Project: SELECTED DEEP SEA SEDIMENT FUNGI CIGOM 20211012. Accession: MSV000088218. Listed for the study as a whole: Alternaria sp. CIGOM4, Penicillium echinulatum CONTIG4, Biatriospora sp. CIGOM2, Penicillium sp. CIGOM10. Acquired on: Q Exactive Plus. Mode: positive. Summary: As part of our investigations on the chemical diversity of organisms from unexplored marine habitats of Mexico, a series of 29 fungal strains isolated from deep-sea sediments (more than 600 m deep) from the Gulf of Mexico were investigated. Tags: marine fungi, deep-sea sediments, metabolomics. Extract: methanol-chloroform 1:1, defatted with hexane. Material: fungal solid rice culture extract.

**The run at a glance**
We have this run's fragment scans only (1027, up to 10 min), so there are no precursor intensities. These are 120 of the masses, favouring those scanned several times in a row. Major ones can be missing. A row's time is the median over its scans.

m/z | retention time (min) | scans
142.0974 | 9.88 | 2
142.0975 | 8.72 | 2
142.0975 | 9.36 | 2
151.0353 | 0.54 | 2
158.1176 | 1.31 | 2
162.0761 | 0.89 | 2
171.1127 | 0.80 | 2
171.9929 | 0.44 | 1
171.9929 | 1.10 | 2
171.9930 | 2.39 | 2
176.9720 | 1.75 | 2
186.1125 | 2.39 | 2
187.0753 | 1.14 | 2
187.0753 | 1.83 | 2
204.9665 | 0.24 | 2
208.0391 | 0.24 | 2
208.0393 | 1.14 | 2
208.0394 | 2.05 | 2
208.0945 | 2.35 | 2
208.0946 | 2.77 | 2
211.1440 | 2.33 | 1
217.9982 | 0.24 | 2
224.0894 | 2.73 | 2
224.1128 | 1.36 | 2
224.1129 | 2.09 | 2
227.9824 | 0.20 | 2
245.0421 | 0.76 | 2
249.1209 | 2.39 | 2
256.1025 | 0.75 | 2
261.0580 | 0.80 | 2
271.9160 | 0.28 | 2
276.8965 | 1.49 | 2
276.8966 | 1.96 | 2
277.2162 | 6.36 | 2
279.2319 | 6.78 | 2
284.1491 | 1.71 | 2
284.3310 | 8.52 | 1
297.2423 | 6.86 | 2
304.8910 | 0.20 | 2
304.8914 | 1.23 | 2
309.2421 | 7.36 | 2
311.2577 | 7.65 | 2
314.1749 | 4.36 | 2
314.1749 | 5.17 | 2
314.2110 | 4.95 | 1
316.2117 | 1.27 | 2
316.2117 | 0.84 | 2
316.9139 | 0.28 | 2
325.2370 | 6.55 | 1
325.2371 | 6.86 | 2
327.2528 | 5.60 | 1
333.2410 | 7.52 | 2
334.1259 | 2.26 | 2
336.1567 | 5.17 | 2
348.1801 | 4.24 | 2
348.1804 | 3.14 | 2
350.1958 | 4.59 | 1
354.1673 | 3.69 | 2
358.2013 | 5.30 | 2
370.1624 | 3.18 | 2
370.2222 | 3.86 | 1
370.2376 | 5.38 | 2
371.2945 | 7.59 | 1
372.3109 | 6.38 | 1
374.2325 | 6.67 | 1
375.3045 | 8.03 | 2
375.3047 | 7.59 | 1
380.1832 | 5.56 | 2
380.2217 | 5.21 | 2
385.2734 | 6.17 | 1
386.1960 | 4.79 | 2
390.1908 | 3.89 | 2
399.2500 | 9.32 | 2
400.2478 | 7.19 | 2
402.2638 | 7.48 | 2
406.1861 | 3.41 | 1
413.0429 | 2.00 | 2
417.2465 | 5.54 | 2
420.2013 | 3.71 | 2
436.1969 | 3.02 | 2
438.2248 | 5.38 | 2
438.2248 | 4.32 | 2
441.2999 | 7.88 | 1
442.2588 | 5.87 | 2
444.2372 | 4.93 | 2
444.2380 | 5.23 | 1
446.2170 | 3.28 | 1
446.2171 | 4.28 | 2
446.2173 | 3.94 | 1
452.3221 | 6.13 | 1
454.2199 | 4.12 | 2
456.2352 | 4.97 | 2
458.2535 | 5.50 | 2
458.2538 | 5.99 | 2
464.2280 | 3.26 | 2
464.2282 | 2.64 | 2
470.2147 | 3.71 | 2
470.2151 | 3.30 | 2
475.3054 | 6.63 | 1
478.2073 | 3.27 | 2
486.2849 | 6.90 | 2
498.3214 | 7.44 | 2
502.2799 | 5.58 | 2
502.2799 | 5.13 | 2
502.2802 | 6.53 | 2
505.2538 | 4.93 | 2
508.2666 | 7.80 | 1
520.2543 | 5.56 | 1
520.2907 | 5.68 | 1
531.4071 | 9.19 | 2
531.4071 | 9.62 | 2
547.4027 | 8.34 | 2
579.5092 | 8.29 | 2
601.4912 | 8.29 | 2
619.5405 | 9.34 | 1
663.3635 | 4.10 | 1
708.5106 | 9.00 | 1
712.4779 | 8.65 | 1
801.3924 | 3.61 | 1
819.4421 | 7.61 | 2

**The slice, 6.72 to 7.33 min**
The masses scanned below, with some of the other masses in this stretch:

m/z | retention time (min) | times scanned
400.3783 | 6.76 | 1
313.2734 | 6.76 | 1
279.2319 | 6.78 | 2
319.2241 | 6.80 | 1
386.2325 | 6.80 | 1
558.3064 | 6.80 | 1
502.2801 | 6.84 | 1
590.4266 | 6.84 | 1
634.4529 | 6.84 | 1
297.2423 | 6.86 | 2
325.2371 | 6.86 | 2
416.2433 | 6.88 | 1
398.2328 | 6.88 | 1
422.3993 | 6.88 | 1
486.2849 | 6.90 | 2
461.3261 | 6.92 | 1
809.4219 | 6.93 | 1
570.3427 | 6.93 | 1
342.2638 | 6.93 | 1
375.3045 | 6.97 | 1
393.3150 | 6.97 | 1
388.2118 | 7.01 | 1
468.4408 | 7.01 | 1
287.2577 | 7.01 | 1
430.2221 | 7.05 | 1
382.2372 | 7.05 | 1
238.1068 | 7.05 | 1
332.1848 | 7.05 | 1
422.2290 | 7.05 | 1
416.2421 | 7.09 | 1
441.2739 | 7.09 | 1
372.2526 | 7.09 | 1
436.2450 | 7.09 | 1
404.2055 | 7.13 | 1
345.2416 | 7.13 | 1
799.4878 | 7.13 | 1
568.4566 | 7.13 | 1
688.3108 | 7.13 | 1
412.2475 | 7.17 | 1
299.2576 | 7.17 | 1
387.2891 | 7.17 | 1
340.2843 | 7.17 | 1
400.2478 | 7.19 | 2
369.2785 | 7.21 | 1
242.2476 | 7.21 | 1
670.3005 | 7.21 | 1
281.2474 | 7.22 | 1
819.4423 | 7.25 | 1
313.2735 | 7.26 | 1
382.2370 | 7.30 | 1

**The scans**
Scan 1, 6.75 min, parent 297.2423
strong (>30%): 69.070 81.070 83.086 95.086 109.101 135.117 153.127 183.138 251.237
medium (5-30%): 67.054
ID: Composition C18H33O3+; not identified further. Estimated probability 1.00.
Peak formulas, by exact mass:
- 67.054 C5H7+
- 69.070 C5H9+
- 81.070 C6H9+
- 83.086 C6H11+
- 95.086 C7H11+
- 109.101 C8H13+
- 135.117 C10H15+
- 153.127 C10H17O+
- 183.138 C11H19O2+
- 251.237 C17H31O+ (loss of CH2O2)

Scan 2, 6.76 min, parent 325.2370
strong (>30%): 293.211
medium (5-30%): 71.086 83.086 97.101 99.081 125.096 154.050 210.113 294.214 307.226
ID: A weak lead: FA 18:3;O2 methyl ester, C19H32O4, [M+H]+. Estimated probability 0.66.
Peak formulas, by exact mass:
- 71.086 C5H11+
- 83.086 C6H11+
- 97.101 C7H13+
- 99.081 C6H11O+
- 125.096 C8H13O+
- 293.211 C18H29O3+ (loss of CH4O)
- 307.226 C19H31O3+ (loss of H2O)

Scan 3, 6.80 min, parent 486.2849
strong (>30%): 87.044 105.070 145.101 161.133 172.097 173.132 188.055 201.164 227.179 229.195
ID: Composition C28H40NO6+; not identified further. Estimated probability 0.99.
Peak formulas, by exact mass:
- 87.044 C4H7O2+
- 105.070 C8H9+
- 145.101 C11H13+
- 172.097 C8H14NO3+
- 188.055 C7H10NO5+
- 201.164 C15H21+
- 227.179 C17H23+
- 229.195 C17H25+

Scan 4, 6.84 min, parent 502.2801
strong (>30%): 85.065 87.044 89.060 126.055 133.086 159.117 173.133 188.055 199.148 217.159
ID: Ion C28H40NO7+, likely [M+H]+ of C28H39NO7; structure open. Estimated probability 0.83.
Peak formulas, by exact mass:
- 85.065 C5H9O+
- 87.044 C4H7O2+
- 126.055 C6H8NO2+
- 188.055 C7H10NO5+
- 199.148 C15H19+
- 217.159 C15H21O+

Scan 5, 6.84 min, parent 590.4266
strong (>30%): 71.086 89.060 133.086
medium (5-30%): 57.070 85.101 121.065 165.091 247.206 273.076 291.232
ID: [M+NH4]+ of C31H56O9; a weak lead is CCCCCCCCCc1ccc(OCCOCCOCCOCCOCCOCCOCCOCCO)cc1 or something close to it. Estimated probability 0.53. Likely class: Phenol ethers.
Ranked candidates for C31H56O9 [M+NH4]+:
- 42% CCCCCCCCCc1ccc(OCCOCCOCCOCCOCCOCCOCCOCCO)cc1
- 7% CCCCCCC(C)(C)c1ccc(OCCOCCOCCOCCOCCOCCOCCOCCO)cc1
- 3% CCC(C)CCC(CC)c1ccc(OCCOCCOCCOCCOCCOCCOCCOCCO)cc1
- 48% something else
Peak formulas, by exact mass:
- 57.070 C4H9+
- 71.086 C5H11+
- 85.101 C6H13+
- 121.065 C8H9O+
- 165.091 C10H13O2+
- 247.206 C17H27O+
- 291.232 C19H31O2+

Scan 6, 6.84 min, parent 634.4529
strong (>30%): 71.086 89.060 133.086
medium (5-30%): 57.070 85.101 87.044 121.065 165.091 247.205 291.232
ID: Level 3: C33H60O10 | [M+NH4]+ | Nonoxynol-9 or isomer | C(CCCC)CCCCc1ccc(OCCOCCOCCOCCOCCOCCOCCOCCOCCO)cc1.
Peak formulas, by exact mass:
- 57.070 C4H9+
- 71.086 C5H11+
- 85.101 C6H13+
- 87.044 C4H7O2+
- 89.060 C4H9O2+
- 121.065 C8H9O+
- 133.086 C6H13O3+
- 165.091 C10H13O2+
- 247.205 C17H27O+
- 291.232 C19H31O2+

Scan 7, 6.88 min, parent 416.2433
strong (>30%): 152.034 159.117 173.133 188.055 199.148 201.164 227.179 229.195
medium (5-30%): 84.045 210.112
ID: Ion C24H34NO5+, likely [M+H]+ of C24H33NO5; structure open. Estimated probability 0.95.
Peak formulas, by exact mass:
- 84.045 C4H6NO+
- 152.034 C7H6NO3+
- 188.055 C7H10NO5+
- 199.148 C15H19+
- 201.164 C15H21+
- 210.112 C11H16NO3+
- 227.179 C17H23+
- 229.195 C17H25+

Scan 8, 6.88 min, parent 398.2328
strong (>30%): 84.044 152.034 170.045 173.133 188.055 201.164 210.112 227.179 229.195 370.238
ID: Ion C24H32NO4+, likely [M+H]+ of C24H31NO4; structure open. Estimated probability 0.87.
Ranked candidates for C24H31NO4 [M+H]+:
- 15% Altercrasin E, CC=CC1C=C2C=CC3CC(C)CCC3C2(C)C(=O)C12C(=O)NC(C(C)O)C2=O
- 10% CC=CC=CC1C=CC2CC(C)C=CC2C1(C)C(O)=C1C(=O)NC(C(C)O)C1=O (in silico)
- 75% something else
Peak formulas, by exact mass:
- 84.044 C4H6NO+
- 152.034 C7H6NO3+
- 170.045 C7H8NO4+
- 201.164 C15H21+
- 210.112 C11H16NO3+
- 227.179 C17H23+
- 229.195 C17H25+
- 370.238 C23H32NO3+ (loss of CO)

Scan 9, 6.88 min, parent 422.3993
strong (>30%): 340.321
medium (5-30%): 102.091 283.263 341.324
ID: Composition C27H52NO2+; not identified further. Estimated probability 0.96.
Peak formulas, by exact mass:
- 102.091 C5H12NO+
- 283.263 C18H35O2+
- 340.321 C21H42NO2+ (loss of C6H10)

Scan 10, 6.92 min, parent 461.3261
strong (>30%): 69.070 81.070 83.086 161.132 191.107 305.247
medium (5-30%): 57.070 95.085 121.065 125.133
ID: Composition C28H45O5+; not identified further. Estimated probability 0.98.
Peak formulas, by exact mass:
- 57.070 C4H9+
- 69.070 C5H9+
- 81.070 C6H9+
- 83.086 C6H11+
- 95.085 C7H11+
- 121.065 C8H9O+
- 125.133 C9H17+
- 191.107 C12H15O2+
- 305.247 C20H33O2+

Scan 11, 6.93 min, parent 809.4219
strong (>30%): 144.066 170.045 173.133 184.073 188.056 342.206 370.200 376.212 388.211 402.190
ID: By mass alone: 170.045 C7H8NO4+, 144.066 C6H10NO3+.

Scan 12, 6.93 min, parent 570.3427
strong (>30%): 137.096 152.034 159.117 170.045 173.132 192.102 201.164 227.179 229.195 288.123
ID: Formula candidates: C33H48NO7+, score 0.80. Under C33H48NO7+: peaks explained: 288.123 C16H18NO4+, 229.195 C17H25+, 227.179 C17H23+, 201.164 C15H21+, 192.102 C11H14NO2+, 170.045 C7H8NO4+, 152.034 C7H6NO3+, 137.096 C9H13O+.

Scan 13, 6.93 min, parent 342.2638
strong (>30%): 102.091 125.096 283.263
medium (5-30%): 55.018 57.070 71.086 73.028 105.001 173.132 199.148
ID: Appears at about the same time as scan 2, and the two masses fit one molecule, C19H32O4, as [M+H]+ there and [M+NH4]+ here. That would make the ion C19H36NO4+.
Peak formulas, by exact mass:
- 55.018 C3H3O+
- 57.070 C4H9+
- 71.086 C5H11+
- 73.028 C3H5O2+
- 125.096 C8H13O+
- 283.263 C18H35O2+ (loss of CHNO2)

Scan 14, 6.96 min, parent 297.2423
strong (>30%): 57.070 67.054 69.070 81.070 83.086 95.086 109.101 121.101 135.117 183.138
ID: A weak lead: FA 18:1;O2, C18H34O4, [M+H-H2O]+. Estimated probability 0.52.
Peak formulas, by exact mass:
- 57.070 C4H9+
- 67.054 C5H7+
- 69.070 C5H9+
- 81.070 C6H9+
- 83.086 C6H11+
- 95.086 C7H11+
- 109.101 C8H13+
- 121.101 C9H13+
- 135.117 C10H15+
- 183.138 C11H19O2+

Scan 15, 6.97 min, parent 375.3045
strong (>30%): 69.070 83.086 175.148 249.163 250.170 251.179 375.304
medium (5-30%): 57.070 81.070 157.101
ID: Ion formula probably C28H39+. Estimated probability 0.83.
Peak formulas, by exact mass:
- 57.070 C4H9+
- 69.070 C5H9+
- 81.070 C6H9+
- 83.086 C6H11+
- 157.101 C12H13+
- 175.148 C13H19+
- 249.163 C19H21+
- 251.179 C19H23+
- 375.304 C28H39+ precursor

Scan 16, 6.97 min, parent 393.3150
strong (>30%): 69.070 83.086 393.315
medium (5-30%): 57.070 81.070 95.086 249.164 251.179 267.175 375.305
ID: Composition C28H41O+; not identified further. Estimated probability 0.97.
Peak formulas, by exact mass:
- 57.070 C4H9+
- 69.070 C5H9+
- 81.070 C6H9+
- 83.086 C6H11+
- 95.086 C7H11+
- 249.164 C19H21+
- 251.179 C19H23+
- 267.175 C19H23O+
- 375.305 C28H39+ (loss of H2O)
- 393.315 C28H41O+ precursor

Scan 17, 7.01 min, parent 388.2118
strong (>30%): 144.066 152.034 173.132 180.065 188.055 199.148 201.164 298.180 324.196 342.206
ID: Composition C22H30NO5+; not identified further. Estimated probability 1.00.
Peak formulas, by exact mass:
- 144.066 C6H10NO3+
- 152.034 C7H6NO3+
- 180.065 C9H10NO3+
- 188.055 C7H10NO5+
- 199.148 C15H19+
- 201.164 C15H21+
- 298.180 C19H24NO2+ (loss of C3H6O3)
- 324.196 C21H26NO2+ (loss of CH2O2 + H2O)
- 342.206 C21H28NO3+ (loss of CH2O2)

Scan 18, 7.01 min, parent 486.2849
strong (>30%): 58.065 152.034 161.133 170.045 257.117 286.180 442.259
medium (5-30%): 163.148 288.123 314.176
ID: Ion formula probably C28H40NO6+. Estimated probability 0.89.
Peak formulas, by exact mass:
- 58.065 C3H8N+
- 152.034 C7H6NO3+
- 163.148 C12H19+
- 170.045 C7H8NO4+
- 257.117 C16H17O3+
- 286.180 C18H24NO2+
- 288.123 C16H18NO4+
- 314.176 C19H24NO3+
- 442.259 C26H36NO5+ (loss of C2H4O)

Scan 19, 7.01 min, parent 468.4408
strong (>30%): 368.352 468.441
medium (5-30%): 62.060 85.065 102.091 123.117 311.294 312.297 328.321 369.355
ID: [M+H]+ of C29H57NO3; probably CCCCCCCCCCCCCCCCCC(=O)OCCN1C(C)(C)CC(O)CC1(C)C or a near isomer. Estimated probability 0.70.
Peak formulas, by exact mass:
- 62.060 C2H8NO+
- 85.065 C5H9O+
- 102.091 C5H12NO+
- 123.117 C9H15+
- 311.294 C20H39O2+
- 328.321 C20H42NO2+
- 368.352 C23H46NO2+
- 468.441 C29H58NO3+ precursor

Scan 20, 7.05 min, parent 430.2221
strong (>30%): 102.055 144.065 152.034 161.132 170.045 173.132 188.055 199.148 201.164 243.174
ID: Composition C24H32NO6+; not identified further. Estimated probability 0.99.
Peak formulas, by exact mass:
- 102.055 C4H8NO2+
- 144.065 C6H10NO3+
- 152.034 C7H6NO3+
- 170.045 C7H8NO4+
- 188.055 C7H10NO5+
- 199.148 C15H19+
- 201.164 C15H21+
- 243.174 C17H23O+

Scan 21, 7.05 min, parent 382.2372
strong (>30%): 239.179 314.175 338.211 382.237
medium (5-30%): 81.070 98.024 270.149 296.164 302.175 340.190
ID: Composition C24H32NO3+; not identified further. Estimated probability 1.00.
Peak formulas, by exact mass:
- 81.070 C6H9+
- 98.024 C4H4NO2+
- 239.179 C18H23+
- 270.149 C17H20NO2+
- 296.164 C19H22NO2+ (loss of C5H10O)
- 302.175 C18H24NO3+ (loss of C6H8)
- 314.175 C19H24NO3+ (loss of C5H8)
- 338.211 C22H28NO2+ (loss of C2H4O)
- 340.190 C21H26NO3+ (loss of C3H6)
- 382.237 C24H32NO3+ precursor

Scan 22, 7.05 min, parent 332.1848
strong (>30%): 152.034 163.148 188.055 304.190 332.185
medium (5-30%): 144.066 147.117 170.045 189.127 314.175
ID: Composition C19H26NO4+; not identified further. Estimated probability 1.00.
Peak formulas, by exact mass:
- 144.066 C6H10NO3+
- 147.117 C11H15+
- 152.034 C7H6NO3+
- 163.148 C12H19+
- 170.045 C7H8NO4+
- 189.127 C13H17O+
- 304.190 C18H26NO3+ (loss of CO)
- 314.175 C19H24NO3+ (loss of H2O)
- 332.185 C19H26NO4+ precursor

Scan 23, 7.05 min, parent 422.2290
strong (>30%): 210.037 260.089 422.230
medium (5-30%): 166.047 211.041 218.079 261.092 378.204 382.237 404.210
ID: Ion formula probably C24H33NNaO4+. Another ion of the same compound would help confirm this. Estimated probability 0.90.
Peak formulas, by exact mass:
- 166.047 C6H9NNaO3+
- 218.079 C10H13NNaO3+
- 260.089 C12H15NNaO4+
- 378.204 C22H29NNaO3+ (loss of C2H4O)
- 422.230 C24H33NNaO4+ precursor

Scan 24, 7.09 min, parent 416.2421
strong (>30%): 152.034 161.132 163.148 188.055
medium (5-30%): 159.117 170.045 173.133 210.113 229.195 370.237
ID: Ion C24H34NO5+, likely [M+H]+ of C24H33NO5; structure open. Estimated probability 0.97.
Peak formulas, by exact mass:
- 152.034 C7H6NO3+
- 163.148 C12H19+
- 170.045 C7H8NO4+
- 188.055 C7H10NO5+
- 210.113 C11H16NO3+
- 229.195 C17H25+
- 370.237 C23H32NO3+ (loss of CH2O2)

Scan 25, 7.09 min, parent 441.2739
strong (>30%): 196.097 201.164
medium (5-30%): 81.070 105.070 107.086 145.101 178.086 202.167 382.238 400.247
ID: Ion formula probably C26H37N2O4+. Another ion of the same compound would help confirm this. Estimated probability 0.72.
Peak formulas, by exact mass:
- 81.070 C6H9+
- 105.070 C8H9+
- 107.086 C8H11+
- 145.101 C11H13+
- 178.086 C10H12NO2+
- 196.097 C10H14NO3+
- 201.164 C15H21+
- 382.238 C24H32NO3+ (loss of C2H5NO)
- 400.247 C24H34NO4+ (loss of C2H3N)

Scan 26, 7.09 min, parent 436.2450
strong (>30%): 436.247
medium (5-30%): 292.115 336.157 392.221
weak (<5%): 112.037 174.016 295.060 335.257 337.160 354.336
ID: No annotation.

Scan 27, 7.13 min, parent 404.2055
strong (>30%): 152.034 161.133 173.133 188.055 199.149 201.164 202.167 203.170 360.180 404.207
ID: No confident match or formula.

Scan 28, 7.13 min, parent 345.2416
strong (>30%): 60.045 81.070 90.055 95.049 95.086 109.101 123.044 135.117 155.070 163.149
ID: Ion formula probably C22H33O3+. Estimated probability 0.83.
Peak formulas, by exact mass:
- 81.070 C6H9+
- 95.049 C6H7O+
- 95.086 C7H11+
- 109.101 C8H13+
- 123.044 C7H7O2+
- 135.117 C10H15+
- 155.070 C8H11O3+
- 163.149 C12H19+

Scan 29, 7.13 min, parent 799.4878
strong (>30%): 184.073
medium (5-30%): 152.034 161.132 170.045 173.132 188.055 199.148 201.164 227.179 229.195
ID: By mass alone: 170.045 C7H8NO4+.

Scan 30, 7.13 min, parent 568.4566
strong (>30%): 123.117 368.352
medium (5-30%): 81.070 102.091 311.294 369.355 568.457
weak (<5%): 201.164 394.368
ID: Ion C33H62NO6+, likely [M+H]+ of C33H61NO6; structure open. Estimated probability 0.84.
Ranked candidates for C33H61NO6 [M+H]+:
- 21% CCCCCCCCCCCCCCCCCC(=O)OCCN1C(C)(C)CC(OC(=O)CCC(=O)O)CC1(C)C (in silico)
- 79% something else
Peak formulas, by exact mass:
- 81.070 C6H9+
- 102.091 C5H12NO+
- 123.117 C9H15+
- 201.164 C15H21+
- 311.294 C20H39O2+
- 368.352 C23H46NO2+
- 394.368 C25H48NO2+
- 568.457 C33H62NO6+ precursor

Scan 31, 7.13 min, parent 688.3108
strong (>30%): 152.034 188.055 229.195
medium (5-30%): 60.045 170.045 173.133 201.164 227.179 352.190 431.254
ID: Formula candidates: C39H46NO10+, score 0.45. By mass alone: 170.045 C7H8NO4+, 60.045 C2H6NO+.

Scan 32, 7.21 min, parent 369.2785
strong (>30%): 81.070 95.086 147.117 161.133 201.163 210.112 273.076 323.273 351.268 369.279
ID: Composition C25H37O2+; not identified further. Estimated probability 0.99.
Peak formulas, by exact mass:
- 81.070 C6H9+
- 95.086 C7H11+
- 147.117 C11H15+
- 201.163 C15H21+
- 323.273 C24H35+ (loss of CH2O2)
- 351.268 C25H35O+ (loss of H2O)
- 369.279 C25H37O2+ precursor

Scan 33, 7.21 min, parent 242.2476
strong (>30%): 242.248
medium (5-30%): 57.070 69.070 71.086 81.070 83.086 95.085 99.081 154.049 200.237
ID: Ion C15H32NO+, likely [M+H]+ of C15H31NO; structure open. Estimated probability 0.79.
Peak formulas, by exact mass:
- 57.070 C4H9+
- 69.070 C5H9+
- 71.086 C5H11+
- 81.070 C6H9+
- 83.086 C6H11+
- 95.085 C7H11+
- 99.081 C6H11O+
- 200.237 C13H30N+ (loss of C2H2O)
- 242.248 C15H32NO+ precursor

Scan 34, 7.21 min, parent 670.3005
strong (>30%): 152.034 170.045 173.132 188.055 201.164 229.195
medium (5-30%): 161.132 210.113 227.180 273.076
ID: Formula candidates: C39H44NO9+, score 0.48. By mass alone: 170.045 C7H8NO4+.

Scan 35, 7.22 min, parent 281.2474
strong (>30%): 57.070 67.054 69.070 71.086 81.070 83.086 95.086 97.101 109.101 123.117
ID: Composition C18H33O2+; not identified further. Estimated probability 1.00.
Peak formulas, by exact mass:
- 57.070 C4H9+
- 67.054 C5H7+
- 69.070 C5H9+
- 71.086 C5H11+
- 81.070 C6H9+
- 83.086 C6H11+
- 95.086 C7H11+
- 97.101 C7H13+
- 109.101 C8H13+
- 123.117 C9H15+

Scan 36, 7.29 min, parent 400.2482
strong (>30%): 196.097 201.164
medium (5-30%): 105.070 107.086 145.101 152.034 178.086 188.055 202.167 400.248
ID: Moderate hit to Altersetin, CC=CC=CC1C=CC2CC(C)CCC2C1(C)C(O)=C1C(=O)C(C(C)O)N=C1O; C24H33NO4 as [M+H]+. The formula is firmer than the structure. The isomer CC=CC=CC1C=CC2CC(C)CCC2C1(C)C(=O)c1c(O)[nH]c(C(C)O)c1O fits about as well.
Peak formulas, by exact mass:
- 105.070 C8H9+
- 107.086 C8H11+
- 145.101 C11H13+
- 152.034 C7H6NO3+
- 178.086 C10H12NO2+
- 196.097 C10H14NO3+
- 201.164 C15H21+
- 400.248 C24H34NO4+ precursor

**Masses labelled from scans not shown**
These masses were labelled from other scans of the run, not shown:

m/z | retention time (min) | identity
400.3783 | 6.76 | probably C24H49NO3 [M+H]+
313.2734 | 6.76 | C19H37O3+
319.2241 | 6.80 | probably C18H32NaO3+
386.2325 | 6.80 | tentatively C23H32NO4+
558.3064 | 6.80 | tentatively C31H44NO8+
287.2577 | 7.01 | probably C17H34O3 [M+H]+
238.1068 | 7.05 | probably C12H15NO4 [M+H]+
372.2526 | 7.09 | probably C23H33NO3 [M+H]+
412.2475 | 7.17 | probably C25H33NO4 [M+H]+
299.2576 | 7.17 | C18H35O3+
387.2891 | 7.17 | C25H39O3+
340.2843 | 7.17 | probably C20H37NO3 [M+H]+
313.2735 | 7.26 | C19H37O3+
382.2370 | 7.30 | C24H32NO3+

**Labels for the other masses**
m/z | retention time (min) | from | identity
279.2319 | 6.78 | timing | probably [M+H-2H2O]+ of the molecule that gives 297.2423 (tentatively FA 18:1;O2)
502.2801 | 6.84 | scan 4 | probably C28H39NO7 [M+H]+
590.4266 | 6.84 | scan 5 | tentatively CCCCCCCCCc1ccc(OCCOCCOCCOCCOCCOCCOCCOCCO)cc1 or an isomer, C31H56O9 [M+NH4]+, usually a lab contaminant
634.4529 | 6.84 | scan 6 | tentatively Nonoxynol-9 or an isomer, C33H60O10 [M+NH4]+, usually a lab contaminant
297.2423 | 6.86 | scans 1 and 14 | tentatively FA 18:1;O2, C18H34O4 [M+H-H2O]+
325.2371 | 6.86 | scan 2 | tentatively FA 18:3;O2 methyl ester, C19H32O4 [M+H]+
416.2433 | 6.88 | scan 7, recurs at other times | probably C24H33NO5 [M+H]+ (perhaps background, or a peak's tail)
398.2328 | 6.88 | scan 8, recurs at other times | probably C24H31NO4 [M+H]+ (perhaps background, or a peak's tail)
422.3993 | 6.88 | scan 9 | C27H52NO2+
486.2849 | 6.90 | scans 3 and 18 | C28H40NO6+
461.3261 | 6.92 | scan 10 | C28H45O5+
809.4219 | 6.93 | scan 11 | unassigned
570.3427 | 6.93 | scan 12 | unassigned
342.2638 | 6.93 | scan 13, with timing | probably [M+NH4]+ of the molecule that gives 325.2371 (tentatively FA 18:3;O2 methyl ester)
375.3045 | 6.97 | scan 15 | tentatively C28H39+
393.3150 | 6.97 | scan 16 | C28H41O+
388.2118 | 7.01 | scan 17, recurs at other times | C22H30NO5+ (perhaps background, or a peak's tail)
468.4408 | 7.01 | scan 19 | likely CCCCCCCCCCCCCCCCCC(=O)OCCN1C(C)(C)CC(O)CC1(C)C or an isomer, C29H57NO3 [M+H]+, usually a lab contaminant
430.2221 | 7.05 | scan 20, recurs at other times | C24H32NO6+ (perhaps background, or a peak's tail)
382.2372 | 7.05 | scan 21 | C24H32NO3+
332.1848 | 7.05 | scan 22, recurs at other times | C19H26NO4+ (perhaps background, or a peak's tail)
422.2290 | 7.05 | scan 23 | tentatively C24H33NNaO4+
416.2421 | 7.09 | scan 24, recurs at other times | probably C24H33NO5 [M+H]+ (perhaps background, or a peak's tail)
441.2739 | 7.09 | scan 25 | tentatively C26H37N2O4+
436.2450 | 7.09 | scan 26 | unassigned
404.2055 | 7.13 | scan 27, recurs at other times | unassigned (perhaps background, or a peak's tail)
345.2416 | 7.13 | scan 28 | tentatively C22H33O3+
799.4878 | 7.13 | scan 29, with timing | probably [2M+H]+ of the molecule that gives 400.2478 (tentatively Altersetin or an isomer)
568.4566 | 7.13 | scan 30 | probably C33H61NO6 [M+H]+
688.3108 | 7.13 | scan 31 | unassigned
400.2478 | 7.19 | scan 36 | tentatively Altersetin or an isomer, C24H33NO4 [M+H]+
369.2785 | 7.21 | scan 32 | C25H37O2+
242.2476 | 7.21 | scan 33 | probably C15H31NO [M+H]+
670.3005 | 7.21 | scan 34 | unassigned
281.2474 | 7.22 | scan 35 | C18H33O2+
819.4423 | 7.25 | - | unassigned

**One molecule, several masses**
- At 6.86 min, 2 masses probably come from one molecule, tentatively FA 18:1;O2 (C18H34O4): 297.2423 [M+H-H2O]+ and 279.2319 [M+H-2H2O]+.
- At 6.86 min, 2 masses probably come from one molecule, tentatively FA 18:3;O2 methyl ester (C19H32O4): 325.2371 [M+H]+ and 342.2638 [M+NH4]+.
- At 7.19 min, 2 masses probably come from one molecule, tentatively Altersetin or an isomer (C24H33NO4): 400.2478 [M+H]+ and 799.4878 [2M+H]+.